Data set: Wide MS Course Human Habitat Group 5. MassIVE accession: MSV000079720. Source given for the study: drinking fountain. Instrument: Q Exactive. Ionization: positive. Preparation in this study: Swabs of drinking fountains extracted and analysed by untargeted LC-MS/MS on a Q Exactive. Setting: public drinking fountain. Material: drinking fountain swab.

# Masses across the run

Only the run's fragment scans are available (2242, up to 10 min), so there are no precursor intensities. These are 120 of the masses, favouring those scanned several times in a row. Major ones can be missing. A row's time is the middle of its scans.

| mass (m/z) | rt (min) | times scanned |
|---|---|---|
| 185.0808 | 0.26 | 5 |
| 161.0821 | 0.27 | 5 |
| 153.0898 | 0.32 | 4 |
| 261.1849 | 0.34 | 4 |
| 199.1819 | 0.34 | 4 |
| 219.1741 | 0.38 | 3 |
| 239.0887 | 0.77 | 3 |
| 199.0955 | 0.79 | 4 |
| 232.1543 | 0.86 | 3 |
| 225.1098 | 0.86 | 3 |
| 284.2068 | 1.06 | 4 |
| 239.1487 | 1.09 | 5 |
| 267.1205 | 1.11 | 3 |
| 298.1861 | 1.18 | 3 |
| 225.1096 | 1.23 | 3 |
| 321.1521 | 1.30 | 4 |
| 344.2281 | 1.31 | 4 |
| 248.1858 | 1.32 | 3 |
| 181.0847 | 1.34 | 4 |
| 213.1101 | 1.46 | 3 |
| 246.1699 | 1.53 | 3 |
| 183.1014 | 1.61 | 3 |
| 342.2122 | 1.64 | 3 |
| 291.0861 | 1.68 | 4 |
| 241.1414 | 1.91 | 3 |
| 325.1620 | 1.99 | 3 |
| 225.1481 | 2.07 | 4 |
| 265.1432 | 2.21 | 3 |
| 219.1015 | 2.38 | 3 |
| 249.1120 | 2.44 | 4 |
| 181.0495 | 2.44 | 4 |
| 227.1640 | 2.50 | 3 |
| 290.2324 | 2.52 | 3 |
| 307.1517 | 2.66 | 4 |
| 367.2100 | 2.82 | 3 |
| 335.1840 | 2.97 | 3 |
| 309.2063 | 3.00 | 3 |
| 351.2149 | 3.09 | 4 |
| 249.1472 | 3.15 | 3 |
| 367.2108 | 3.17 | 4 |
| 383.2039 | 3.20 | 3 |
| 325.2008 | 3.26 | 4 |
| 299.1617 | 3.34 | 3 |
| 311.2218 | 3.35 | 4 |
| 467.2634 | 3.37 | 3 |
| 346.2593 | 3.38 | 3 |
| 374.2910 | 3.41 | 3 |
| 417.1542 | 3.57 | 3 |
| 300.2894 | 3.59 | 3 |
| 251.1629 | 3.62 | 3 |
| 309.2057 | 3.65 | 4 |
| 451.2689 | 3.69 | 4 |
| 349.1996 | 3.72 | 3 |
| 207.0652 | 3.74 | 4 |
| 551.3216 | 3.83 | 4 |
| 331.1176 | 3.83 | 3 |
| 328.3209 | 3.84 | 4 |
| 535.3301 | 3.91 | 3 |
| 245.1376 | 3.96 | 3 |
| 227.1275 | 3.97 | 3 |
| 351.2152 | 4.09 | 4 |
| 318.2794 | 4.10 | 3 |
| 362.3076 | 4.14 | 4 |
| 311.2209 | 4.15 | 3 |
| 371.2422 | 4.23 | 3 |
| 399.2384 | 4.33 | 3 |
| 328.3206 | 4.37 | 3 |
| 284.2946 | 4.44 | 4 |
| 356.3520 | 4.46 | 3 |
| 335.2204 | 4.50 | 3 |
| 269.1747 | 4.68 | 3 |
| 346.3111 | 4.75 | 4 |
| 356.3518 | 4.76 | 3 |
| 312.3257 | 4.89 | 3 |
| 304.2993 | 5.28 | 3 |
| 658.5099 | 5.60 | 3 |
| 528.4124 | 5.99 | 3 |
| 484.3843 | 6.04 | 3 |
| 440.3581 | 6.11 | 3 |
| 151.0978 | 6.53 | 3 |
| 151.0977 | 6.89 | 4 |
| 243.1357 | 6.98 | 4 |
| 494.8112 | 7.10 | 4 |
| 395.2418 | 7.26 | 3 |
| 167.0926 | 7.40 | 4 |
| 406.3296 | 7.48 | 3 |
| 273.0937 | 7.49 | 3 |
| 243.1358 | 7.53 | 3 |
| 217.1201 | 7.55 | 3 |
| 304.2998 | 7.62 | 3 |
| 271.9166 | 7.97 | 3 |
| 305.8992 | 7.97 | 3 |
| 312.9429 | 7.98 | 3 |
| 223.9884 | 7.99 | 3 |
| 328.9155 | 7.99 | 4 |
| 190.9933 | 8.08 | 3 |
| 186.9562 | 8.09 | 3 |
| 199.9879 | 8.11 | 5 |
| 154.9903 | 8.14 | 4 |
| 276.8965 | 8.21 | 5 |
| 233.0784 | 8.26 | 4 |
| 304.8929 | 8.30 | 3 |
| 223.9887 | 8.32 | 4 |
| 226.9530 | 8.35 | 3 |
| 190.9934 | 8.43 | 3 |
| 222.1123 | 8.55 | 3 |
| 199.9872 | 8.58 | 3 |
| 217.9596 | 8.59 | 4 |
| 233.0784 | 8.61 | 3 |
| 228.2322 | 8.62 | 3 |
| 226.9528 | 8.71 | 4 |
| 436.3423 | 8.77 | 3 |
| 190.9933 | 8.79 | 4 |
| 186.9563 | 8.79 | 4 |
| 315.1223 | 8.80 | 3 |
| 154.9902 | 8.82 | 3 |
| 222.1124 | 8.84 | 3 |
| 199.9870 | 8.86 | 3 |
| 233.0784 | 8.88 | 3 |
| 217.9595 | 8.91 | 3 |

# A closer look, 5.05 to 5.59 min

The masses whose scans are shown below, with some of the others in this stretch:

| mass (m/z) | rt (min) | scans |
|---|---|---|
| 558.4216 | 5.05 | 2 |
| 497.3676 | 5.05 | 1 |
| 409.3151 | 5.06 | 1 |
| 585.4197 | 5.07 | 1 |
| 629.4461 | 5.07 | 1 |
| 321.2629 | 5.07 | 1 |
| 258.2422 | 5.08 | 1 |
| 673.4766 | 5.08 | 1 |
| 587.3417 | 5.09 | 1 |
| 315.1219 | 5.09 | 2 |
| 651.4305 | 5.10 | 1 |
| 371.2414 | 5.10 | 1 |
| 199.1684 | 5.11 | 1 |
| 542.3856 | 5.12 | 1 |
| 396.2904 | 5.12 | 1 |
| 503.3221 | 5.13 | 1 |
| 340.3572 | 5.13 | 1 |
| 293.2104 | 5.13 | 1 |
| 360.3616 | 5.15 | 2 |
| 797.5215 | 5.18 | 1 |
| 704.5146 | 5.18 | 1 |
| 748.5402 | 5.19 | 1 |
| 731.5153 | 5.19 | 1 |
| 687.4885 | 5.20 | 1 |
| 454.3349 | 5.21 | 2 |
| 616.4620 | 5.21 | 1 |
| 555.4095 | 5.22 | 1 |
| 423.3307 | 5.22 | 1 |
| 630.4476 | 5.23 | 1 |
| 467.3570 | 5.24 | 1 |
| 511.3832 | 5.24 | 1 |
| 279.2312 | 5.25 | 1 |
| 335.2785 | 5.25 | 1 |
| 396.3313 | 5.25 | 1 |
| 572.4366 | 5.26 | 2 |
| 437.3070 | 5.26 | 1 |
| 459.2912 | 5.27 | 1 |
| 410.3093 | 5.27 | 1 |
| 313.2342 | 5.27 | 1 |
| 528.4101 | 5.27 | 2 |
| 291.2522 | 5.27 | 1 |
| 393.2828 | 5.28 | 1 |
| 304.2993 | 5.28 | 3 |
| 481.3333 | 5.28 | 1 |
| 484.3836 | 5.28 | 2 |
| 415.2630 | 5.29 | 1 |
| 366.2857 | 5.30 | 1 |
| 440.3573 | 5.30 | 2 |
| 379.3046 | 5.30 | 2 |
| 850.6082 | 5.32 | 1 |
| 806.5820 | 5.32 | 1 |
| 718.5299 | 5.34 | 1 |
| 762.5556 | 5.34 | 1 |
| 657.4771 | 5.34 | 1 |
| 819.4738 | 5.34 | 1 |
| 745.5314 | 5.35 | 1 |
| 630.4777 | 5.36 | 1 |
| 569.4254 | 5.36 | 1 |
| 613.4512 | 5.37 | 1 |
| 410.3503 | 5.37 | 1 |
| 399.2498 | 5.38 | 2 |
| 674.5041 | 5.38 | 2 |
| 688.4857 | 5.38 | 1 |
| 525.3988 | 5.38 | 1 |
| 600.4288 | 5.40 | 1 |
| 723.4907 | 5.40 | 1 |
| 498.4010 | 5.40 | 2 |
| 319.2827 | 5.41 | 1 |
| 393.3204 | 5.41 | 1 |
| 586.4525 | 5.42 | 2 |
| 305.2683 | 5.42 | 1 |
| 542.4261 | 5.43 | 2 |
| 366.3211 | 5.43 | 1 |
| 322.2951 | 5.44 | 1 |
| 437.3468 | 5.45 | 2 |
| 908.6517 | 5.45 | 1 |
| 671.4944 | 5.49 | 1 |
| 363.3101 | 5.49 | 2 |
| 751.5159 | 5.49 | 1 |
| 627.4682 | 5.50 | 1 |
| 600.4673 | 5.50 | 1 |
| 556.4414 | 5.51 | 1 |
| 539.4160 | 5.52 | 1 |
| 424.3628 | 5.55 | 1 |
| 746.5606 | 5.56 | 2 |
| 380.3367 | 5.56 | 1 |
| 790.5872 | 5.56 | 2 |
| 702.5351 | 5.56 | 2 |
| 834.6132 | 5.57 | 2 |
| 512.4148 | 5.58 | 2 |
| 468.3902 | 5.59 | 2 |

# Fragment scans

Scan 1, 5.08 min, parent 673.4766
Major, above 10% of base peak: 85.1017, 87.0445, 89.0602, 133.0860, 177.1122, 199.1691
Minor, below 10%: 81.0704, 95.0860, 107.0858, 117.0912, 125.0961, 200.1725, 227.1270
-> Low-mass fragments fit 133.0860 C6H13O3+, 117.0912 C6H13O2+, 89.0602 C4H9O2+, 87.0445 C4H7O2+, 85.1017 C6H13+.

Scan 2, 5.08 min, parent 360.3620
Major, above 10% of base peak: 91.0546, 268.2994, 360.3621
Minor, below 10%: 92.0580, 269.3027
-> Cetalkonium, CCCCCCCCCCCCCCCC[N+](C)(C)Cc1ccccc1 or a close isomer (C25H46N, [M]+). Confidence 0.95. Likely class: Benzene and substituted derivatives.
Peak formulas, by exact mass:
  m/z 360.3621 C25H46N+ precursor
  m/z 268.2994 C18H38N+ loss of C7H8
  m/z 91.0546 C7H7+
Ranked candidates for C25H46N [M]+:
  Cetalkonium, CCCCCCCCCCCCCCCC[N+](C)(C)Cc1ccccc1: 0.48
  something else: 0.52

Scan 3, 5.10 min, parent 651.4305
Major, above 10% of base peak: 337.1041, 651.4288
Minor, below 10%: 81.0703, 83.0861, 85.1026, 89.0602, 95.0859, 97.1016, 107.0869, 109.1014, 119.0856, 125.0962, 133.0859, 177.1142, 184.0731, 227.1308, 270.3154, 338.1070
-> Ion formula probably C31H64NaO12+. Confidence 0.90. Likely class: Organooxygen compounds. Another ion of the same compound would help confirm this.
Peak formulas, by exact mass:
  m/z 651.4288 C31H64NaO12+ precursor
  m/z 133.0859 C6H13O3+
  m/z 125.0962 C8H13O+
  m/z 119.0856 C9H11+
  m/z 109.1014 C8H13+
  m/z 97.1016 C7H13+
  m/z 95.0859 C7H11+
  m/z 89.0602 C4H9O2+
  m/z 83.0861 C6H11+
  m/z 81.0703 C6H9+

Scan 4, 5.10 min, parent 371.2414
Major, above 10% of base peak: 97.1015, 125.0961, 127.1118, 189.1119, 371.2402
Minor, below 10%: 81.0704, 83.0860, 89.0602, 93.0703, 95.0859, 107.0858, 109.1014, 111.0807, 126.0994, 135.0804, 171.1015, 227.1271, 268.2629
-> Low-mass fragments fit 171.1015 C9H15O3+, 135.0804 C9H11O+, 127.1118 C8H15O+, 125.0961 C8H13O+, 111.0807 C7H11O+, 109.1014 C8H13+, 107.0858 C8H11+, 97.1015 C7H13+, 95.0859 C7H11+, 93.0703 C7H9+, 89.0602 C4H9O2+, 83.0860 C6H11+, 81.0704 C6H9+. Candidate ion formulas, none certain: C20H35O6+, score 0.27.

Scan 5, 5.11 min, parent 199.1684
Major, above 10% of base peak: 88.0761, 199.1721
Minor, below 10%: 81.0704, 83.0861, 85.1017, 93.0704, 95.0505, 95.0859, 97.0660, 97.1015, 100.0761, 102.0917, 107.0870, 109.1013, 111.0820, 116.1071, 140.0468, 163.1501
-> Low-mass fragments fit 109.1013 C8H13+, 97.1015 C7H13+, 95.0859 C7H11+, 85.1017 C6H13+, 83.0861 C6H11+, 81.0704 C6H9+.

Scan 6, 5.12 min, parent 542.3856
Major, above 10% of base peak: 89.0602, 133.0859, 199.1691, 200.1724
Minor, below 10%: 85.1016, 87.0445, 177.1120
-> Low-mass fragments fit 133.0859 C6H13O3+, 89.0602 C4H9O2+, 87.0445 C4H7O2+.

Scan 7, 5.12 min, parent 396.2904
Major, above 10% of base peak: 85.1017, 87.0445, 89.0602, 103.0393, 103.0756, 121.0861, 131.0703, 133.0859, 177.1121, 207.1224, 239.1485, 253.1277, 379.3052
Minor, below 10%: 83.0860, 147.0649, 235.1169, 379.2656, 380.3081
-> Low-mass fragments fit 133.0859 C6H13O3+, 131.0703 C6H11O3+, 121.0861 C5H13O3+, 103.0756 C5H11O2+, 103.0393 C4H7O3+, 89.0602 C4H9O2+, 87.0445 C4H7O2+, 85.1017 C6H13+, 83.0860 C6H11+.

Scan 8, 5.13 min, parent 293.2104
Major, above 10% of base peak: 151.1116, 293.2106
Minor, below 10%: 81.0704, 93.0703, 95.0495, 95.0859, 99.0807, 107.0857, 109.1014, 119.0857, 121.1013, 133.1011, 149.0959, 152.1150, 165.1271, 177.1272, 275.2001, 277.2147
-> The ion is C18H29O3+. Confidence 1.00. Likely class: Fatty Acyls.
Peak formulas, by exact mass:
  m/z 293.2106 C18H29O3+ precursor
  m/z 275.2001 C18H27O2+ loss of H2O
  m/z 177.1272 C12H17O+ loss of C6H12O2
  m/z 165.1271 C11H17O+ loss of C7H12O2
  m/z 151.1116 C10H15O+ loss of C8H14O2
  m/z 149.0959 C10H13O+ loss of C8H16O2
  m/z 133.1011 C10H13+ loss of C8H16O3
  m/z 121.1013 C9H13+ loss of C9H16O3
  m/z 119.0857 C9H11+ loss of C9H18O3
  m/z 109.1014 C8H13+ loss of C10H16O3
  m/z 107.0857 C8H11+ loss of C10H18O3
  m/z 99.0807 C6H11O+ loss of C12H18O2
  m/z 95.0859 C7H11+ loss of C11H18O3
  m/z 95.0495 C6H7O+ loss of C12H22O2
  m/z 93.0703 C7H9+
  m/z 81.0704 C6H9+

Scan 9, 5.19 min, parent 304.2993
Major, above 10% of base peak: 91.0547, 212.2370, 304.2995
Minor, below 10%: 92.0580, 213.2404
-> Benzododecinium, CCCCCCCCCCCC[N+](C)(C)Cc1ccccc1 or a close isomer (C21H38N, [M]+). Confidence 0.97. Likely class: Benzene and substituted derivatives.
Peak formulas, by exact mass:
  m/z 304.2995 C21H38N+ precursor
  m/z 212.2370 C14H30N+ loss of C7H8
  m/z 91.0547 C7H7+

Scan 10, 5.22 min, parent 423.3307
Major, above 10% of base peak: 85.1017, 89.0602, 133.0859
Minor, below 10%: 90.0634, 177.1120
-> [M+H]+ of C22H46O7; a weak lead is CCCCCCCCCCOCCOCCOCCOCCOCCOCCO or something close to it. Confidence 0.63. Likely class: Organooxygen compounds.
Peak formulas, by exact mass:
  m/z 177.1120 C8H17O4+
  m/z 133.0859 C6H13O3+
  m/z 89.0602 C4H9O2+
  m/z 85.1017 C6H13+

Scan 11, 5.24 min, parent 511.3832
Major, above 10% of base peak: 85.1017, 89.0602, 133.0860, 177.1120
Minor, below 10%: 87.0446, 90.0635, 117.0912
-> [M+H]+ of C26H54O9; a weak lead is CCCCCCCCCCOCCOCCOCCOCCOCCOCCOCCOCCO or something close to it. Confidence 0.61. Likely class: Organooxygen compounds.
Peak formulas, by exact mass:
  m/z 177.1120 C8H17O4+
  m/z 133.0860 C6H13O3+
  m/z 117.0912 C6H13O2+
  m/z 89.0602 C4H9O2+
  m/z 87.0446 C4H7O2+
  m/z 85.1017 C6H13+

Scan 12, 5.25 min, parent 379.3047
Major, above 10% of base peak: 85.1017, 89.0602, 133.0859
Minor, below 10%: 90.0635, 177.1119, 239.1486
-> Level 3: related to the [M+H]+ ion of Laureth-5, CCCCCCCCCCCCOCCOCCOCCOCCOCCO, with -C2H4 (-28.0313 Da). 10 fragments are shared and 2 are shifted. That gives C20H42O6 ([M+H]+). Likely change: C2H4 fewer (chain two carbons shorter). The scaffold is a hypothesis.
Peak formulas, by exact mass:
  m/z 239.1486 C10H23O6+ loss of C10H20
  m/z 177.1119 C8H17O4+
  m/z 133.0859 C6H13O3+
  m/z 89.0602 C4H9O2+
  m/z 85.1017 C6H13+

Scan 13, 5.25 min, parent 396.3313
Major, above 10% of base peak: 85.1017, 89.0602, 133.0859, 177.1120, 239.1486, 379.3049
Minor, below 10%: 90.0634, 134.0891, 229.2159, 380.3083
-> Elutes with scan 12, and together they fit one molecule, C20H42O6, as [M+H]+ there and [M+NH4]+ here. [M+NH4]+ of C20H42O6; a weak lead is 2-[2-[2-[2-(2-decoxyethoxy)ethoxy]ethoxy]ethoxy]ethanol, CCCCCCCCCCOCCOCCOCCOCCOCCO or something close to it. Confidence 0.51. Likely class: Organooxygen compounds.
Peak formulas, by exact mass:
  m/z 379.3049 C20H43O6+ loss of NH3
  m/z 239.1486 C10H23O6+ loss of C10H23N
  m/z 177.1120 C8H17O4+
  m/z 133.0859 C6H13O3+
  m/z 89.0602 C4H9O2+
  m/z 85.1017 C6H13+

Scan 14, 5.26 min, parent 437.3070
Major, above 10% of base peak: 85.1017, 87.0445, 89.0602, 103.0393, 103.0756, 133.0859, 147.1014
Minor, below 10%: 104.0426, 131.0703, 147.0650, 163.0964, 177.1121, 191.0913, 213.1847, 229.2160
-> Low-mass fragments fit 147.1014 C7H15O3+, 133.0859 C6H13O3+, 131.0703 C6H11O3+, 103.0756 C5H11O2+, 103.0393 C4H7O3+, 89.0602 C4H9O2+, 87.0445 C4H7O2+, 85.1017 C6H13+.

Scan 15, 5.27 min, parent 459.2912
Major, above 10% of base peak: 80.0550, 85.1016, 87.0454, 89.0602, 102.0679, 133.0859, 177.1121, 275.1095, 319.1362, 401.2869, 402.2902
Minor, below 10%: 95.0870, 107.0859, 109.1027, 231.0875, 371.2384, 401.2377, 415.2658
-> [M+Na]+ of C22H44O8; a weak lead is CCCCCCCCCCOCCOCCOCCOCCOCCOCC(=O)O or something close to it. Confidence 0.62.
Peak formulas, by exact mass:
  m/z 415.2658 C20H40NaO7+ loss of C2H4O
  m/z 401.2869 C20H42NaO6+ loss of C2H2O2
  m/z 319.1362 C12H24NaO8+ loss of C10H20
  m/z 275.1095 C10H20NaO7+ loss of C12H24O
  m/z 177.1121 C8H17O4+
  m/z 133.0859 C6H13O3+
  m/z 107.0859 C8H11+
  m/z 89.0602 C4H9O2+
  m/z 85.1016 C6H13+

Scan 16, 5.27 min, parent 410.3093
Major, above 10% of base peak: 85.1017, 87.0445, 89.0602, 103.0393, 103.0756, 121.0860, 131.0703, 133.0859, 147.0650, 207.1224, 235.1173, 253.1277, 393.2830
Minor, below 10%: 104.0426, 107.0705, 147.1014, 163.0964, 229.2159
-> [M+NH4]+ of C20H40O7; a weak lead is 2-[2-[2-[2-(2-decoxyethoxy)ethoxy]ethoxy]ethoxy]acetic acid, CCCCCCCCCCOCCOCCOCCOCCOCC(=O)O or something close to it. Confidence 0.63. Likely class: Carboxylic acids and derivatives.
Peak formulas, by exact mass:
  m/z 393.2830 C20H41O7+ loss of NH3
  m/z 253.1277 C10H21O7+ loss of C10H23N
  m/z 229.2159 C14H29O2+ loss of C6H15NO5
  m/z 207.1224 C9H19O5+
  m/z 163.0964 C7H15O4+
  m/z 147.1014 C7H15O3+
  m/z 147.0650 C6H11O4+
  m/z 133.0859 C6H13O3+
  m/z 131.0703 C6H11O3+
  m/z 121.0860 C5H13O3+
  m/z 107.0705 C4H11O3+
  m/z 103.0756 C5H11O2+
  m/z 103.0393 C4H7O3+
  m/z 89.0602 C4H9O2+
  m/z 87.0445 C4H7O2+
  m/z 85.1017 C6H13+

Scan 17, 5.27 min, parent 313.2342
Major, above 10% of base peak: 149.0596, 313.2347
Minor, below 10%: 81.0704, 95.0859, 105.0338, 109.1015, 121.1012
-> The ion is C16H34NaO4+. Another ion of the same compound would help confirm this.

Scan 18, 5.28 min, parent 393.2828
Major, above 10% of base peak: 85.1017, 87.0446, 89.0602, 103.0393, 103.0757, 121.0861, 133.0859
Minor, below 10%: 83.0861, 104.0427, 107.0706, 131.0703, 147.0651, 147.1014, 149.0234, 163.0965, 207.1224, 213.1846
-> Elutes with scan 16, and the two masses fit one molecule, C20H40O7, as [M+NH4]+ there and [M+H]+ here. [M+H]+ of C20H40O7; a weak lead is 2-[2-[2-[2-(2-decoxyethoxy)ethoxy]ethoxy]ethoxy]acetic acid, CCCCCCCCCCOCCOCCOCCOCCOCC(=O)O or something close to it. Confidence 0.64.
Peak formulas, by exact mass:
  m/z 213.1846 C13H25O2+ loss of C7H16O5
  m/z 207.1224 C9H19O5+ loss of C11H22O2
  m/z 163.0965 C7H15O4+
  m/z 147.1014 C7H15O3+
  m/z 147.0651 C6H11O4+
  m/z 133.0859 C6H13O3+
  m/z 131.0703 C6H11O3+
  m/z 121.0861 C5H13O3+
  m/z 107.0706 C4H11O3+
  m/z 103.0757 C5H11O2+
  m/z 103.0393 C4H7O3+
  m/z 89.0602 C4H9O2+
  m/z 87.0446 C4H7O2+
  m/z 85.1017 C6H13+
  m/z 83.0861 C6H11+

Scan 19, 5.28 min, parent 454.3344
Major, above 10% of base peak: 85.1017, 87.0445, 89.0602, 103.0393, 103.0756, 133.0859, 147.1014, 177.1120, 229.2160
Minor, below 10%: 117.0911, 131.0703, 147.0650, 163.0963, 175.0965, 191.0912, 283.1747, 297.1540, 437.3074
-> Comes out with scan 15, and the two masses fit one molecule, C22H44O8, as [M+Na]+ there and [M+NH4]+ here. [M+NH4]+ of C22H44O8; a weak lead is CCCCCCCCCCOCCOCCOCCOCCOCCOCC(=O)O or something close to it. Confidence 0.56.
Peak formulas, by exact mass:
  m/z 297.1540 C12H25O8+ loss of C10H23N
  m/z 283.1747 C12H27O7+ loss of C10H21NO
  m/z 229.2160 C14H29O2+
  m/z 191.0912 C8H15O5+
  m/z 177.1120 C8H17O4+
  m/z 175.0965 C8H15O4+
  m/z 163.0963 C7H15O4+
  m/z 147.1014 C7H15O3+
  m/z 147.0650 C6H11O4+
  m/z 133.0859 C6H13O3+
  m/z 131.0703 C6H11O3+
  m/z 117.0911 C6H13O2+
  m/z 103.0756 C5H11O2+
  m/z 103.0393 C4H7O3+
  m/z 89.0602 C4H9O2+
  m/z 87.0445 C4H7O2+
  m/z 85.1017 C6H13+

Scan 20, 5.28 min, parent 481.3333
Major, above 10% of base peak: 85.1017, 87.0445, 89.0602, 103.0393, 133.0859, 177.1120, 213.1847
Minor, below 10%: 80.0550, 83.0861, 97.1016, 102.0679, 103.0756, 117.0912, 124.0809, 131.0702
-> Low-mass fragments fit 133.0859 C6H13O3+, 131.0702 C6H11O3+, 103.0756 C5H11O2+, 103.0393 C4H7O3+, 89.0602 C4H9O2+, 87.0445 C4H7O2+, 85.1017 C6H13+.

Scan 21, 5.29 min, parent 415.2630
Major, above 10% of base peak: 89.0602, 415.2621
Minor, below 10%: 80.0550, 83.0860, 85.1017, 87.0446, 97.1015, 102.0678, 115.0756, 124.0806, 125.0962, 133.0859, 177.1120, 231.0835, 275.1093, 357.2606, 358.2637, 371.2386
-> Appears at about the same time as scan 16, and the two masses fit one molecule, C20H40O7, as [M+NH4]+ there and [M+Na]+ here. From this scan alone: Low-mass fragments fit 133.0859 C6H13O3+, 125.0962 C8H13O+, 115.0756 C6H11O2+, 97.1015 C7H13+, 89.0602 C4H9O2+, 87.0446 C4H7O2+, 85.1017 C6H13+, 83.0860 C6H11+.

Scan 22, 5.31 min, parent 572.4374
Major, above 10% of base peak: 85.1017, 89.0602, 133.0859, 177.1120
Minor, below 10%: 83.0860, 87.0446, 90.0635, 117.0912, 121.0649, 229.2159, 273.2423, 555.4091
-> Level 3: related to the [M+NH4]+ ion of Polidocanol, CCCCCCCCCCCCOCCOCCOCCOCCOCCOCCOCCOCCOCCO, with -C2H4 (-28.0313 Da). 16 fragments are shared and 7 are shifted. Formula C28H58O10, [M+NH4]+. Most simply C2H4 fewer (chain two carbons shorter), position undetermined. The link is tentative.
Peak formulas, by exact mass:
  m/z 555.4091 C28H59O10+ loss of NH3
  m/z 273.2423 C16H33O3+
  m/z 229.2159 C14H29O2+
  m/z 177.1120 C8H17O4+
  m/z 133.0859 C6H13O3+
  m/z 117.0912 C6H13O2+
  m/z 89.0602 C4H9O2+
  m/z 87.0446 C4H7O2+
  m/z 85.1017 C6H13+
  m/z 83.0860 C6H11+

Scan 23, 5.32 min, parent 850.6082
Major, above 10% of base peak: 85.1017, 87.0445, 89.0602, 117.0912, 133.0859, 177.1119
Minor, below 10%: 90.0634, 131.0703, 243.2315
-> [M+NH4]+ of C41H84O16; a weak lead is CCCCCCCCCCCOCCOCCOCCOCCOCCOCCOCCOCCOCCOCCOCCOCCOCCOCCOCCO or something close to it. Confidence 0.52. Likely class: Organooxygen compounds.
Peak formulas, by exact mass:
  m/z 243.2315 C15H31O2+
  m/z 177.1119 C8H17O4+
  m/z 133.0859 C6H13O3+
  m/z 131.0703 C6H11O3+
  m/z 117.0912 C6H13O2+
  m/z 89.0602 C4H9O2+
  m/z 87.0445 C4H7O2+
  m/z 85.1017 C6H13+
Ranked candidates for C41H84O16 [M+NH4]+:
  CCCCCCCCCCCOCCOCCOCCOCCOCCOCCOCCOCCOCCOCCOCCOCCOCCOCCOCCO: 0.40
  something else: 0.60

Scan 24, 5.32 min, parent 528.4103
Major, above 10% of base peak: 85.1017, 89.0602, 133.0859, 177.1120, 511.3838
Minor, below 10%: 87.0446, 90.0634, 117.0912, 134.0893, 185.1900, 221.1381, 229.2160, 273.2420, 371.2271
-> Elutes with scan 11, and together they fit one molecule, C26H54O9, as [M+H]+ there and [M+NH4]+ here. So this ion is probably C26H58NO9+.
Peak formulas, by exact mass:
  m/z 511.3838 C26H55O9+ loss of NH3
  m/z 371.2271 C16H35O9+ loss of C10H23N
  m/z 273.2420 C16H33O3+
  m/z 229.2160 C14H29O2+
  m/z 221.1381 C10H21O5+
  m/z 185.1900 C12H25O+
  m/z 177.1120 C8H17O4+
  m/z 133.0859 C6H13O3+
  m/z 117.0912 C6H13O2+
  m/z 89.0602 C4H9O2+
  m/z 87.0446 C4H7O2+
  m/z 85.1017 C6H13+
Ranked candidates for C26H54O9 [M+NH4]+:
  CCCCCCCCCCOCCOCCOCCOCCOCCOCCOCCOCCO: 0.47
  CC(C)CCCCCCCOCCOCCOCCOCCOCCOCCOCCOCCO: 0.08
  CCCCCC(CCC)COCCOCCOCCOCCOCCOCCOCCOCCO: 0.04
  something else: 0.41

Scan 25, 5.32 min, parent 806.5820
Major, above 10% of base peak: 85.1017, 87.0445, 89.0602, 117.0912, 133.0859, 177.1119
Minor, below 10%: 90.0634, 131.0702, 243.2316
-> Ion C39H84NO15+, likely [M+NH4]+ of C39H80O15; structure open. Confidence 0.71. Likely class: Organooxygen compounds.
Peak formulas, by exact mass:
  m/z 243.2316 C15H31O2+
  m/z 177.1119 C8H17O4+
  m/z 133.0859 C6H13O3+
  m/z 131.0702 C6H11O3+
  m/z 117.0912 C6H13O2+
  m/z 89.0602 C4H9O2+
  m/z 87.0445 C4H7O2+
  m/z 85.1017 C6H13+

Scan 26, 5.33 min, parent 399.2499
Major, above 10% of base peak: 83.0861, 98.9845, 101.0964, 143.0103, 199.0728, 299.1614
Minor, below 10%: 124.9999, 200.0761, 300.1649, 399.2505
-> Neutral formula C18H39O7P ([M+H]+); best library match Tri(butoxyethyl)phosphate, SMILES CCCCOCCOP(=O)(OCCOCCCC)OCCOCCCC. Regioisomers cannot be ruled out by MS2. (Organic phosphoric acids and derivatives).
Peak formulas, by exact mass:
  m/z 399.2505 C18H40O7P+ precursor
  m/z 299.1614 C12H28O6P+ from *OP(=O)(OCCOCCCC)OCCOCCCC
  m/z 199.0728 C6H16O5P+
  m/z 143.0103 C2H8O5P+
  m/z 124.9999 C2H6O4P+
  m/z 101.0964 C6H13O+ from *CCOCCCC
  m/z 98.9845 H4O4P+
  m/z 83.0861 C6H11+

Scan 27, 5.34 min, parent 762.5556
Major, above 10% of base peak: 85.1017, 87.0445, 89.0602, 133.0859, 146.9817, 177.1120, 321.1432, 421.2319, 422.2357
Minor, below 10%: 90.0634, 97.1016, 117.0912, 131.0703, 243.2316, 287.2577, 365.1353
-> [M+NH4]+ of C37H76O14; a weak lead is CCCCCCCCCCCOCCOCCOCCOCCOCCOCCOCCOCCOCCOCCOCCOCCOCCO or something close to it. Confidence 0.51. Likely class: Organooxygen compounds.
Peak formulas, by exact mass:
  m/z 287.2577 C17H35O3+
  m/z 243.2316 C15H31O2+
  m/z 177.1120 C8H17O4+
  m/z 133.0859 C6H13O3+
  m/z 131.0703 C6H11O3+
  m/z 117.0912 C6H13O2+
  m/z 97.1016 C7H13+
  m/z 89.0602 C4H9O2+
  m/z 87.0445 C4H7O2+
  m/z 85.1017 C6H13+
Ranked candidates for C37H76O14 [M+NH4]+:
  CCCCCCCCCCCOCCOCCOCCOCCOCCOCCOCCOCCOCCOCCOCCOCCOCCO: 0.41
  something else: 0.59

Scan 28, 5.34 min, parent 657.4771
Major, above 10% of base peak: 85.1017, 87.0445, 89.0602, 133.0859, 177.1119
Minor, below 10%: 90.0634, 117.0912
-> [M+H]+ of C33H68O12; a weak lead is CCCCCCCCCCCOCCOCCOCCOCCOCCOCCOCCOCCOCCOCCOCCO or something close to it. Confidence 0.52. Likely class: Organooxygen compounds.
Peak formulas, by exact mass:
  m/z 177.1119 C8H17O4+
  m/z 133.0859 C6H13O3+
  m/z 117.0912 C6H13O2+
  m/z 89.0602 C4H9O2+
  m/z 87.0445 C4H7O2+
  m/z 85.1017 C6H13+

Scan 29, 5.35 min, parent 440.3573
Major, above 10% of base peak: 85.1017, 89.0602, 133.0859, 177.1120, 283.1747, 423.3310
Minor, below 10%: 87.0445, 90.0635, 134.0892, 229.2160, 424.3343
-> Comes out with scan 10, and together they fit one molecule, C22H46O7, as [M+H]+ there and [M+NH4]+ here. [M+NH4]+ of C22H46O7; a weak lead is CCCCCCCCCCOCCOCCOCCOCCOCCOCCO or something close to it. Confidence 0.51. Likely class: Organooxygen compounds.
Peak formulas, by exact mass:
  m/z 423.3310 C22H47O7+ loss of NH3
  m/z 283.1747 C12H27O7+ loss of C10H23N
  m/z 229.2160 C14H29O2+
  m/z 177.1120 C8H17O4+
  m/z 133.0859 C6H13O3+
  m/z 89.0602 C4H9O2+
  m/z 87.0445 C4H7O2+
  m/z 85.1017 C6H13+
Ranked candidates for C22H46O7 [M+NH4]+:
  CCCCCCCCCCOCCOCCOCCOCCOCCOCCO: 0.45
  CC(C)CCCCCCCOCCOCCOCCOCCOCCOCCO: 0.06
  something else: 0.49

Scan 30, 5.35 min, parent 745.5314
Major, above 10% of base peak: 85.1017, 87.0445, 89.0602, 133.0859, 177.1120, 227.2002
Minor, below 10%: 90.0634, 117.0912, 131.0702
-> Elutes with scan 27, and together they fit one molecule, C37H76O14, as [M+NH4]+ there and [M+H]+ here. So this ion is probably C37H77O14+.
Peak formulas, by exact mass:
  m/z 227.2002 C14H27O2+
  m/z 177.1120 C8H17O4+
  m/z 133.0859 C6H13O3+
  m/z 131.0702 C6H11O3+
  m/z 117.0912 C6H13O2+
  m/z 89.0602 C4H9O2+
  m/z 87.0445 C4H7O2+
  m/z 85.1017 C6H13+
Ranked candidates for C37H76O14 [M+H]+:
  CCCCCCCCCCCOCCOCCOCCOCCOCCOCCOCCOCCOCCOCCOCCOCCOCCO: 0.44
  something else: 0.56

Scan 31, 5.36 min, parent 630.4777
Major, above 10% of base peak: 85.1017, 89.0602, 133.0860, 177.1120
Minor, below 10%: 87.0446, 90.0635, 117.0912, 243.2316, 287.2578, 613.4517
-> [M+NH4]+ of C31H64O11; a weak lead is CCCCCCCCCCCOCCOCCOCCOCCOCCOCCOCCOCCOCCOCCO or something close to it. Confidence 0.58. Likely class: Organooxygen compounds.
Peak formulas, by exact mass:
  m/z 613.4517 C31H65O11+ loss of NH3
  m/z 287.2578 C17H35O3+
  m/z 243.2316 C15H31O2+
  m/z 177.1120 C8H17O4+
  m/z 133.0860 C6H13O3+
  m/z 117.0912 C6H13O2+
  m/z 89.0602 C4H9O2+
  m/z 87.0446 C4H7O2+
  m/z 85.1017 C6H13+

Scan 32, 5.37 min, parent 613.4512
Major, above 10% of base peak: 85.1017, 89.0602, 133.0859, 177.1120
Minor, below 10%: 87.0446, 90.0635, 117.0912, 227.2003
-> Comes out with scan 31, and together they fit one molecule, C31H64O11, as [M+NH4]+ there and [M+H]+ here. [M+H]+ of C31H64O11; a weak lead is CCCCCCCCCCCOCCOCCOCCOCCOCCOCCOCCOCCOCCOCCO or something close to it. Confidence 0.58.
Peak formulas, by exact mass:
  m/z 227.2003 C14H27O2+
  m/z 177.1120 C8H17O4+
  m/z 133.0859 C6H13O3+
  m/z 117.0912 C6H13O2+
  m/z 89.0602 C4H9O2+
  m/z 87.0446 C4H7O2+
  m/z 85.1017 C6H13+

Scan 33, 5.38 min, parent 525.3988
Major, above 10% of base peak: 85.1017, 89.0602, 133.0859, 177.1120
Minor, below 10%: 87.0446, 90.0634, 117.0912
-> [M+H]+ of C27H56O9; a weak lead is CCCCCCCCCCCOCCOCCOCCOCCOCCOCCOCCOCCO or something close to it. Confidence 0.55. Likely class: Organooxygen compounds.
Peak formulas, by exact mass:
  m/z 177.1120 C8H17O4+
  m/z 133.0859 C6H13O3+
  m/z 117.0912 C6H13O2+
  m/z 89.0602 C4H9O2+
  m/z 87.0446 C4H7O2+
  m/z 85.1017 C6H13+

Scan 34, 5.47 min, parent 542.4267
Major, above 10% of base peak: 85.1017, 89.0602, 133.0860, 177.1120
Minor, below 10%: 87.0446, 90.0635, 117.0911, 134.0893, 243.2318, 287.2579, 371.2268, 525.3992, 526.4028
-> Appears at about the same time as scan 33, and together they fit one molecule, C27H56O9, as [M+H]+ there and [M+NH4]+ here. So this ion is probably C27H60NO9+.
Peak formulas, by exact mass:
  m/z 525.3992 C27H57O9+ loss of NH3
  m/z 371.2268 C16H35O9+ loss of C11H25N
  m/z 243.2318 C15H31O2+
  m/z 177.1120 C8H17O4+
  m/z 133.0860 C6H13O3+
  m/z 117.0911 C6H13O2+
  m/z 89.0602 C4H9O2+
  m/z 87.0446 C4H7O2+
  m/z 85.1017 C6H13+

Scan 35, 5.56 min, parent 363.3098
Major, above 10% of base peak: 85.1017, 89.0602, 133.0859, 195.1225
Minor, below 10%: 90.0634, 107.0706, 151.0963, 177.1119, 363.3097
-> The ion is C20H43O5+. Confidence 1.00. Likely class: Organooxygen compounds.
Peak formulas, by exact mass:
  m/z 363.3097 C20H43O5+ precursor
  m/z 195.1225 C8H19O5+ loss of C12H24
  m/z 151.0963 C6H15O4+
  m/z 107.0706 C4H11O3+
  m/z 85.1017 C6H13+

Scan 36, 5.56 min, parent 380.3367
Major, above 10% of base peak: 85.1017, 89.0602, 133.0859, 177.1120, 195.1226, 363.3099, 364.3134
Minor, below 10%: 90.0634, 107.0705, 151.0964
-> Likely 3,6,9,12-Tetraoxatetracosan-1-ol, CCCCCCCCCCCCOCCOCCOCCOCCO or a close isomer (C20H42O5, [M+NH4]+). Confidence 0.82. Likely class: Organooxygen compounds.
Peak formulas, by exact mass:
  m/z 363.3099 C20H43O5+ loss of NH3
  m/z 195.1226 C8H19O5+ loss of C12H27N
  m/z 151.0964 C6H15O4+
  m/z 107.0705 C4H11O3+
  m/z 85.1017 C6H13+

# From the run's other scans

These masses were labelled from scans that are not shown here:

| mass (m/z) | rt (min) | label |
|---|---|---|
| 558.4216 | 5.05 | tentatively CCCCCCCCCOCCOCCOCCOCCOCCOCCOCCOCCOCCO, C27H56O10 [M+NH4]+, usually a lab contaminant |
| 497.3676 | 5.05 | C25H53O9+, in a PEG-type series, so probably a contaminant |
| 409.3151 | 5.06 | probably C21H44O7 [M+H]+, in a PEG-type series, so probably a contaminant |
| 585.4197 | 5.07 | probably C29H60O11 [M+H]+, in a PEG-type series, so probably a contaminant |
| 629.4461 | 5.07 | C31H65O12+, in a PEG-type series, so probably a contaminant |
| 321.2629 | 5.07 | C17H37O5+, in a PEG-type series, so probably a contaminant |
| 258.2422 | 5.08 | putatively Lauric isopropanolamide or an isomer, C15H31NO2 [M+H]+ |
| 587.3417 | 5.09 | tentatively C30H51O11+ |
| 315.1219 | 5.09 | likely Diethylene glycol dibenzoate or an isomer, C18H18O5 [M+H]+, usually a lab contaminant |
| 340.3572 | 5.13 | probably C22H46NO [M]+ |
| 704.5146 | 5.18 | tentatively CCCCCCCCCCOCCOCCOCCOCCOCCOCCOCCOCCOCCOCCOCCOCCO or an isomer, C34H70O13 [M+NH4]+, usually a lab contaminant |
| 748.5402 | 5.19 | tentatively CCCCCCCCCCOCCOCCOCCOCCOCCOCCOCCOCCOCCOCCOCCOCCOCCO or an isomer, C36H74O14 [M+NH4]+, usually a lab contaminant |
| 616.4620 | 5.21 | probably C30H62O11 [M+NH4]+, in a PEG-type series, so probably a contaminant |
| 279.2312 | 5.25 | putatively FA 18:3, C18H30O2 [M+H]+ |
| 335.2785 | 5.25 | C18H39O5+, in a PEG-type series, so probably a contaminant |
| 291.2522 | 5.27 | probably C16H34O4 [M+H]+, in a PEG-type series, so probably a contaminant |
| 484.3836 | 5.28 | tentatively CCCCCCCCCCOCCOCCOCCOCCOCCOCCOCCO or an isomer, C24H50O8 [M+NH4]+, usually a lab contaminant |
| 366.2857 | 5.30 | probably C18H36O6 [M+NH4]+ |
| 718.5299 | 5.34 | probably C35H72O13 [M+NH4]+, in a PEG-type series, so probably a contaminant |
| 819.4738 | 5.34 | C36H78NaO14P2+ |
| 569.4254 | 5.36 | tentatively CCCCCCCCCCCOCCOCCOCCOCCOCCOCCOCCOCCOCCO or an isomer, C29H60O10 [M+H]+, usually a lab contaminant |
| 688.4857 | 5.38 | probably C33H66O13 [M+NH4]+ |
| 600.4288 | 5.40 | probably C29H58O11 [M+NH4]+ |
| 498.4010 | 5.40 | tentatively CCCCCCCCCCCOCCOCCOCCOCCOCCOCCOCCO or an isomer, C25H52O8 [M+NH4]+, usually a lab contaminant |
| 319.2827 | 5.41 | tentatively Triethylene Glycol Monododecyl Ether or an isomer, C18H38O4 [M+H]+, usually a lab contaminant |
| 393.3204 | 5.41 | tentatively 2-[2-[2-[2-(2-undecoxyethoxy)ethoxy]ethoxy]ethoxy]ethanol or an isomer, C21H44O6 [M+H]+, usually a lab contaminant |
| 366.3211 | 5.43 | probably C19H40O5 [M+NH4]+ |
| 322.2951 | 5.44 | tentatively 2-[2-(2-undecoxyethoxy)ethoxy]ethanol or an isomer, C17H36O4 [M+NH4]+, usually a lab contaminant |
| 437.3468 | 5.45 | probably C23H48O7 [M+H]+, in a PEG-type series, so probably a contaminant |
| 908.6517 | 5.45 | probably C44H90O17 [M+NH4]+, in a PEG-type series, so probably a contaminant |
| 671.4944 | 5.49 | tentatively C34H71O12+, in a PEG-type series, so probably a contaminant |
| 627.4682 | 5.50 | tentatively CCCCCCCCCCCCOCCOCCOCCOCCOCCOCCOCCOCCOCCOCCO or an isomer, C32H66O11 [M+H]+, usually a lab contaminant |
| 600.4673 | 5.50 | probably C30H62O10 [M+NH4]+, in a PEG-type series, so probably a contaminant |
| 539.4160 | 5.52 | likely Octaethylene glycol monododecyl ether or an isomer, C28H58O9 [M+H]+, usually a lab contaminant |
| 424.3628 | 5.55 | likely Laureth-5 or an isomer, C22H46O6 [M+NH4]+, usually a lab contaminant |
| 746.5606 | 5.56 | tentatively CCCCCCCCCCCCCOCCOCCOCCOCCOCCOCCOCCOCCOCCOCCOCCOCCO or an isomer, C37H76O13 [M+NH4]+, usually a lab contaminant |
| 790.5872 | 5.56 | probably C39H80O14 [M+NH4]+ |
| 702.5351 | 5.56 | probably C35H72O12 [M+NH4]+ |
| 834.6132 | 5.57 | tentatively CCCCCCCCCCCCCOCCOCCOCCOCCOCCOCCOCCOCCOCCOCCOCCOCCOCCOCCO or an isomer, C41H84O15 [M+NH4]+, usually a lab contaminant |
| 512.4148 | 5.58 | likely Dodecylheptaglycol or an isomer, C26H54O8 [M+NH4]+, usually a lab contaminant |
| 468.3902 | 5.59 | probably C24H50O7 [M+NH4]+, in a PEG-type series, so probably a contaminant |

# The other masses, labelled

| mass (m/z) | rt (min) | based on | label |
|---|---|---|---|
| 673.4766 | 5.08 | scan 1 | unassigned |
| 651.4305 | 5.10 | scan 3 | tentatively C31H64NaO12+ |
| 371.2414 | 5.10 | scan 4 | unassigned |
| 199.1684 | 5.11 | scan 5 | unassigned |
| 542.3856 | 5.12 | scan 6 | unassigned |
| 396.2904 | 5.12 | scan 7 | unassigned |
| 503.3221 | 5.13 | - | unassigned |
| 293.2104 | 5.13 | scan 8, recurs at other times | C18H29O3+ (perhaps background, or a peak's tail) |
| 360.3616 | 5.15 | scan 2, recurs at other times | Cetalkonium or an isomer, C25H46N [M]+, usually a lab contaminant (perhaps background, or a peak's tail) |
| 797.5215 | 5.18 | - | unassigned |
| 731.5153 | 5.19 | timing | probably [M+H]+ of the molecule that gives 748.5402 (C36H74O14), usually a lab contaminant |
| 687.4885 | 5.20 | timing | probably [M+H]+ of the molecule that gives 704.5146 (C34H70O13), usually a lab contaminant |
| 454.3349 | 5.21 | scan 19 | tentatively CCCCCCCCCCOCCOCCOCCOCCOCCOCC(=O)O or an isomer, C22H44O8 [M+NH4]+, usually a lab contaminant |
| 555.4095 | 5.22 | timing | probably [M+H]+ of the molecule that gives 572.4366 (C28H58O10), in a PEG-type series, so probably a contaminant |
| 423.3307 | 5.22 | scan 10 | tentatively CCCCCCCCCCOCCOCCOCCOCCOCCOCCO or an isomer, C22H46O7 [M+H]+, usually a lab contaminant |
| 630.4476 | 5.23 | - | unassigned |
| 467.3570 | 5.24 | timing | probably [M+H]+ of the molecule that gives 484.3836 (tentatively CCCCCCCCCCOCCOCCOCCOCCOCCOCCOCCO or an isomer), usually a lab contaminant |
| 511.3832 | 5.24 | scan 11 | tentatively CCCCCCCCCCOCCOCCOCCOCCOCCOCCOCCOCCO or an isomer, C26H54O9 [M+H]+, usually a lab contaminant |
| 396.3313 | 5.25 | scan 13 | tentatively 2-[2-[2-[2-(2-decoxyethoxy)ethoxy]ethoxy]ethoxy]ethanol or an isomer, C20H42O6 [M+NH4]+, usually a lab contaminant |
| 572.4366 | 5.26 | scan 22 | probably C28H58O10 [M+NH4]+, in a PEG-type series, so probably a contaminant |
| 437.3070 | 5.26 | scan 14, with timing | probably [M+H]+ of the molecule that gives 454.3349 (tentatively CCCCCCCCCCOCCOCCOCCOCCOCCOCC(=O)O or an isomer), usually a lab contaminant |
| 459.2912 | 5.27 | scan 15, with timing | probably [M+Na]+ of the molecule that gives 454.3349 (tentatively CCCCCCCCCCOCCOCCOCCOCCOCCOCC(=O)O or an isomer), usually a lab contaminant |
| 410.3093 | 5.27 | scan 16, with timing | probably [M+NH4]+ of the molecule that gives 393.2828 (C20H40O7), usually a lab contaminant |
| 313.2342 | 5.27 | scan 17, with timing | probably [M+Na]+ of the molecule that gives 291.2522 (C16H34O4), in a PEG-type series, so probably a contaminant |
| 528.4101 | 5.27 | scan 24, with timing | probably [M+NH4]+ of the molecule that gives 511.3832 (tentatively CCCCCCCCCCOCCOCCOCCOCCOCCOCCOCCOCCO or an isomer), usually a lab contaminant |
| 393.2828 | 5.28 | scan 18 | tentatively 2-[2-[2-[2-(2-decoxyethoxy)ethoxy]ethoxy]ethoxy]acetic acid or an isomer, C20H40O7 [M+H]+, usually a lab contaminant |
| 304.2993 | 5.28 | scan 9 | Benzododecinium or an isomer, C21H38N [M]+, usually a lab contaminant |
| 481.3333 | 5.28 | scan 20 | unassigned |
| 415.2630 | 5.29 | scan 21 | unassigned |
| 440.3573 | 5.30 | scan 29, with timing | probably [M+NH4]+ of the molecule that gives 423.3307 (tentatively CCCCCCCCCCOCCOCCOCCOCCOCCOCCO or an isomer), usually a lab contaminant |
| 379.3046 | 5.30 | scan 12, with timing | probably [M+H]+ of the molecule that gives 396.3313 (C20H42O6), usually a lab contaminant |
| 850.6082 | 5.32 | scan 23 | tentatively CCCCCCCCCCCOCCOCCOCCOCCOCCOCCOCCOCCOCCOCCOCCOCCOCCOCCOCCO or an isomer, C41H84O16 [M+NH4]+, usually a lab contaminant |
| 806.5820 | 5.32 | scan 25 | probably C39H80O15 [M+NH4]+, in a PEG-type series, so probably a contaminant |
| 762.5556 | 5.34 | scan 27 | tentatively CCCCCCCCCCCOCCOCCOCCOCCOCCOCCOCCOCCOCCOCCOCCOCCOCCO or an isomer, C37H76O14 [M+NH4]+, usually a lab contaminant |
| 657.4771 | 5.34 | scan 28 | tentatively CCCCCCCCCCCOCCOCCOCCOCCOCCOCCOCCOCCOCCOCCOCCO or an isomer, C33H68O12 [M+H]+, usually a lab contaminant |
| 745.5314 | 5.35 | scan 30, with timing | probably [M+H]+ of the molecule that gives 762.5556 (C37H76O14), usually a lab contaminant |
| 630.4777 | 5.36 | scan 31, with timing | probably [M+NH4]+ of the molecule that gives 613.4512 (tentatively CCCCCCCCCCCOCCOCCOCCOCCOCCOCCOCCOCCOCCOCCO or an isomer), usually a lab contaminant |
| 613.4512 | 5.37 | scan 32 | tentatively CCCCCCCCCCCOCCOCCOCCOCCOCCOCCOCCOCCOCCOCCO or an isomer, C31H64O11 [M+H]+, usually a lab contaminant |
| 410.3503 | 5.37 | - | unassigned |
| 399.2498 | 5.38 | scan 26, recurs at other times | putatively Tri(butoxyethyl)phosphate, C18H39O7P [M+H]+, usually a lab contaminant (perhaps background, or a peak's tail) |
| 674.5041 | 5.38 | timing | probably [M+NH4]+ of the molecule that gives 657.4771 (C33H68O12), usually a lab contaminant |
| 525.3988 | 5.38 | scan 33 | tentatively CCCCCCCCCCCOCCOCCOCCOCCOCCOCCOCCOCCO or an isomer, C27H56O9 [M+H]+, usually a lab contaminant |
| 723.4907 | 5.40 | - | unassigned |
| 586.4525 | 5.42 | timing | probably [M+NH4]+ of the molecule that gives 569.4254 (tentatively CCCCCCCCCCCOCCOCCOCCOCCOCCOCCOCCOCCOCCO or an isomer), usually a lab contaminant |
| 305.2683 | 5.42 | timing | probably [M+H]+ of the molecule that gives 322.2951 (tentatively 2-[2-(2-undecoxyethoxy)ethoxy]ethanol or an isomer), usually a lab contaminant |
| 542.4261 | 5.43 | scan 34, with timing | probably [M+NH4]+ of the molecule that gives 525.3988 (tentatively CCCCCCCCCCCOCCOCCOCCOCCOCCOCCOCCOCCO or an isomer), usually a lab contaminant |
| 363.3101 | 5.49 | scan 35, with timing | probably [M+H]+ of the molecule that gives 380.3367 (likely 3,6,9,12-Tetraoxatetracosan-1-ol or an isomer), usually a lab contaminant |
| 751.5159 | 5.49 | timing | probably [M+Na]+ of the molecule that gives 746.5606 (C37H76O13), usually a lab contaminant |
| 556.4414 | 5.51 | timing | probably [M+NH4]+ of the molecule that gives 539.4160 (likely Octaethylene glycol monododecyl ether or an isomer), usually a lab contaminant |
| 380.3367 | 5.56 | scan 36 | likely 3,6,9,12-Tetraoxatetracosan-1-ol or an isomer, C20H42O5 [M+NH4]+, usually a lab contaminant |

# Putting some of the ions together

- At 5.18 min, 2 masses probably come from one molecule, tentatively CCCCCCCCCCOCCOCCOCCOCCOCCOCCOCCOCCOCCOCCOCCOCCO or an isomer (C34H70O13), usually a lab contaminant: 704.5146 [M+NH4]+ and 687.4885 [M+H]+.
- At 5.19 min, 2 masses probably come from one molecule, tentatively CCCCCCCCCCOCCOCCOCCOCCOCCOCCOCCOCCOCCOCCOCCOCCOCCO or an isomer (C36H74O14), usually a lab contaminant: 748.5402 [M+NH4]+ and 731.5153 [M+H]+.
- At 5.21 min, 3 masses probably come from one molecule, tentatively CCCCCCCCCCOCCOCCOCCOCCOCCOCC(=O)O or an isomer (C22H44O8), usually a lab contaminant: 454.3349 [M+NH4]+, 437.3070 [M+H]+ and 459.2912 [M+Na]+.
- At 5.22 min, 2 masses probably come from one molecule, tentatively CCCCCCCCCCOCCOCCOCCOCCOCCOCCO or an isomer (C22H46O7), usually a lab contaminant: 423.3307 [M+H]+ and 440.3573 [M+NH4]+.
- At 5.24 min, 2 masses probably come from one molecule, tentatively CCCCCCCCCCOCCOCCOCCOCCOCCOCCOCCOCCO or an isomer (C26H54O9), usually a lab contaminant: 511.3832 [M+H]+ and 528.4101 [M+NH4]+.
- At 5.25 min, 2 masses probably come from one molecule, tentatively 2-[2-[2-[2-(2-decoxyethoxy)ethoxy]ethoxy]ethoxy]ethanol or an isomer (C20H42O6), usually a lab contaminant: 396.3313 [M+NH4]+ and 379.3046 [M+H]+.
- At 5.26 min, 2 masses probably come from one molecule, C28H58O10, in a PEG-type series, so probably a contaminant: 572.4366 [M+NH4]+ and 555.4095 [M+H]+.
- At 5.27 min, 2 masses probably come from one molecule, C16H34O4, in a PEG-type series, so probably a contaminant: 291.2522 [M+H]+ and 313.2342 [M+Na]+.
- At 5.28 min, 2 masses probably come from one molecule, tentatively 2-[2-[2-[2-(2-decoxyethoxy)ethoxy]ethoxy]ethoxy]acetic acid or an isomer (C20H40O7), usually a lab contaminant: 393.2828 [M+H]+ and 410.3093 [M+NH4]+.
- At 5.28 min, 2 masses probably come from one molecule, tentatively CCCCCCCCCCOCCOCCOCCOCCOCCOCCOCCO or an isomer (C24H50O8), usually a lab contaminant: 484.3836 [M+NH4]+ and 467.3570 [M+H]+.
- At 5.34 min, 2 masses probably come from one molecule, tentatively CCCCCCCCCCCOCCOCCOCCOCCOCCOCCOCCOCCOCCOCCOCCOCCOCCO or an isomer (C37H76O14), usually a lab contaminant: 762.5556 [M+NH4]+ and 745.5314 [M+H]+.
- At 5.34 min, 2 masses probably come from one molecule, tentatively CCCCCCCCCCCOCCOCCOCCOCCOCCOCCOCCOCCOCCOCCOCCO or an isomer (C33H68O12), usually a lab contaminant: 657.4771 [M+H]+ and 674.5041 [M+NH4]+.
- At 5.36 min, 2 masses probably come from one molecule, tentatively CCCCCCCCCCCOCCOCCOCCOCCOCCOCCOCCOCCOCCO or an isomer (C29H60O10), usually a lab contaminant: 569.4254 [M+H]+ and 586.4525 [M+NH4]+.
- At 5.37 min, 2 masses probably come from one molecule, tentatively CCCCCCCCCCCOCCOCCOCCOCCOCCOCCOCCOCCOCCOCCO or an isomer (C31H64O11), usually a lab contaminant: 613.4512 [M+H]+ and 630.4777 [M+NH4]+.
- At 5.38 min, 2 masses probably come from one molecule, tentatively CCCCCCCCCCCOCCOCCOCCOCCOCCOCCOCCOCCO or an isomer (C27H56O9), usually a lab contaminant: 525.3988 [M+H]+ and 542.4261 [M+NH4]+.
- At 5.44 min, 2 masses probably come from one molecule, tentatively 2-[2-(2-undecoxyethoxy)ethoxy]ethanol or an isomer (C17H36O4), usually a lab contaminant: 322.2951 [M+NH4]+ and 305.2683 [M+H]+.
- At 5.52 min, 2 masses probably come from one molecule, likely Octaethylene glycol monododecyl ether or an isomer (C28H58O9), usually a lab contaminant: 539.4160 [M+H]+ and 556.4414 [M+NH4]+.
- At 5.56 min, 2 masses probably come from one molecule, tentatively CCCCCCCCCCCCCOCCOCCOCCOCCOCCOCCOCCOCCOCCOCCOCCOCCO or an isomer (C37H76O13), usually a lab contaminant: 746.5606 [M+NH4]+ and 751.5159 [M+Na]+.
- At 5.56 min, 2 masses probably come from one molecule, likely 3,6,9,12-Tetraoxatetracosan-1-ol or an isomer (C20H42O5), usually a lab contaminant: 380.3367 [M+NH4]+ and 363.3101 [M+H]+.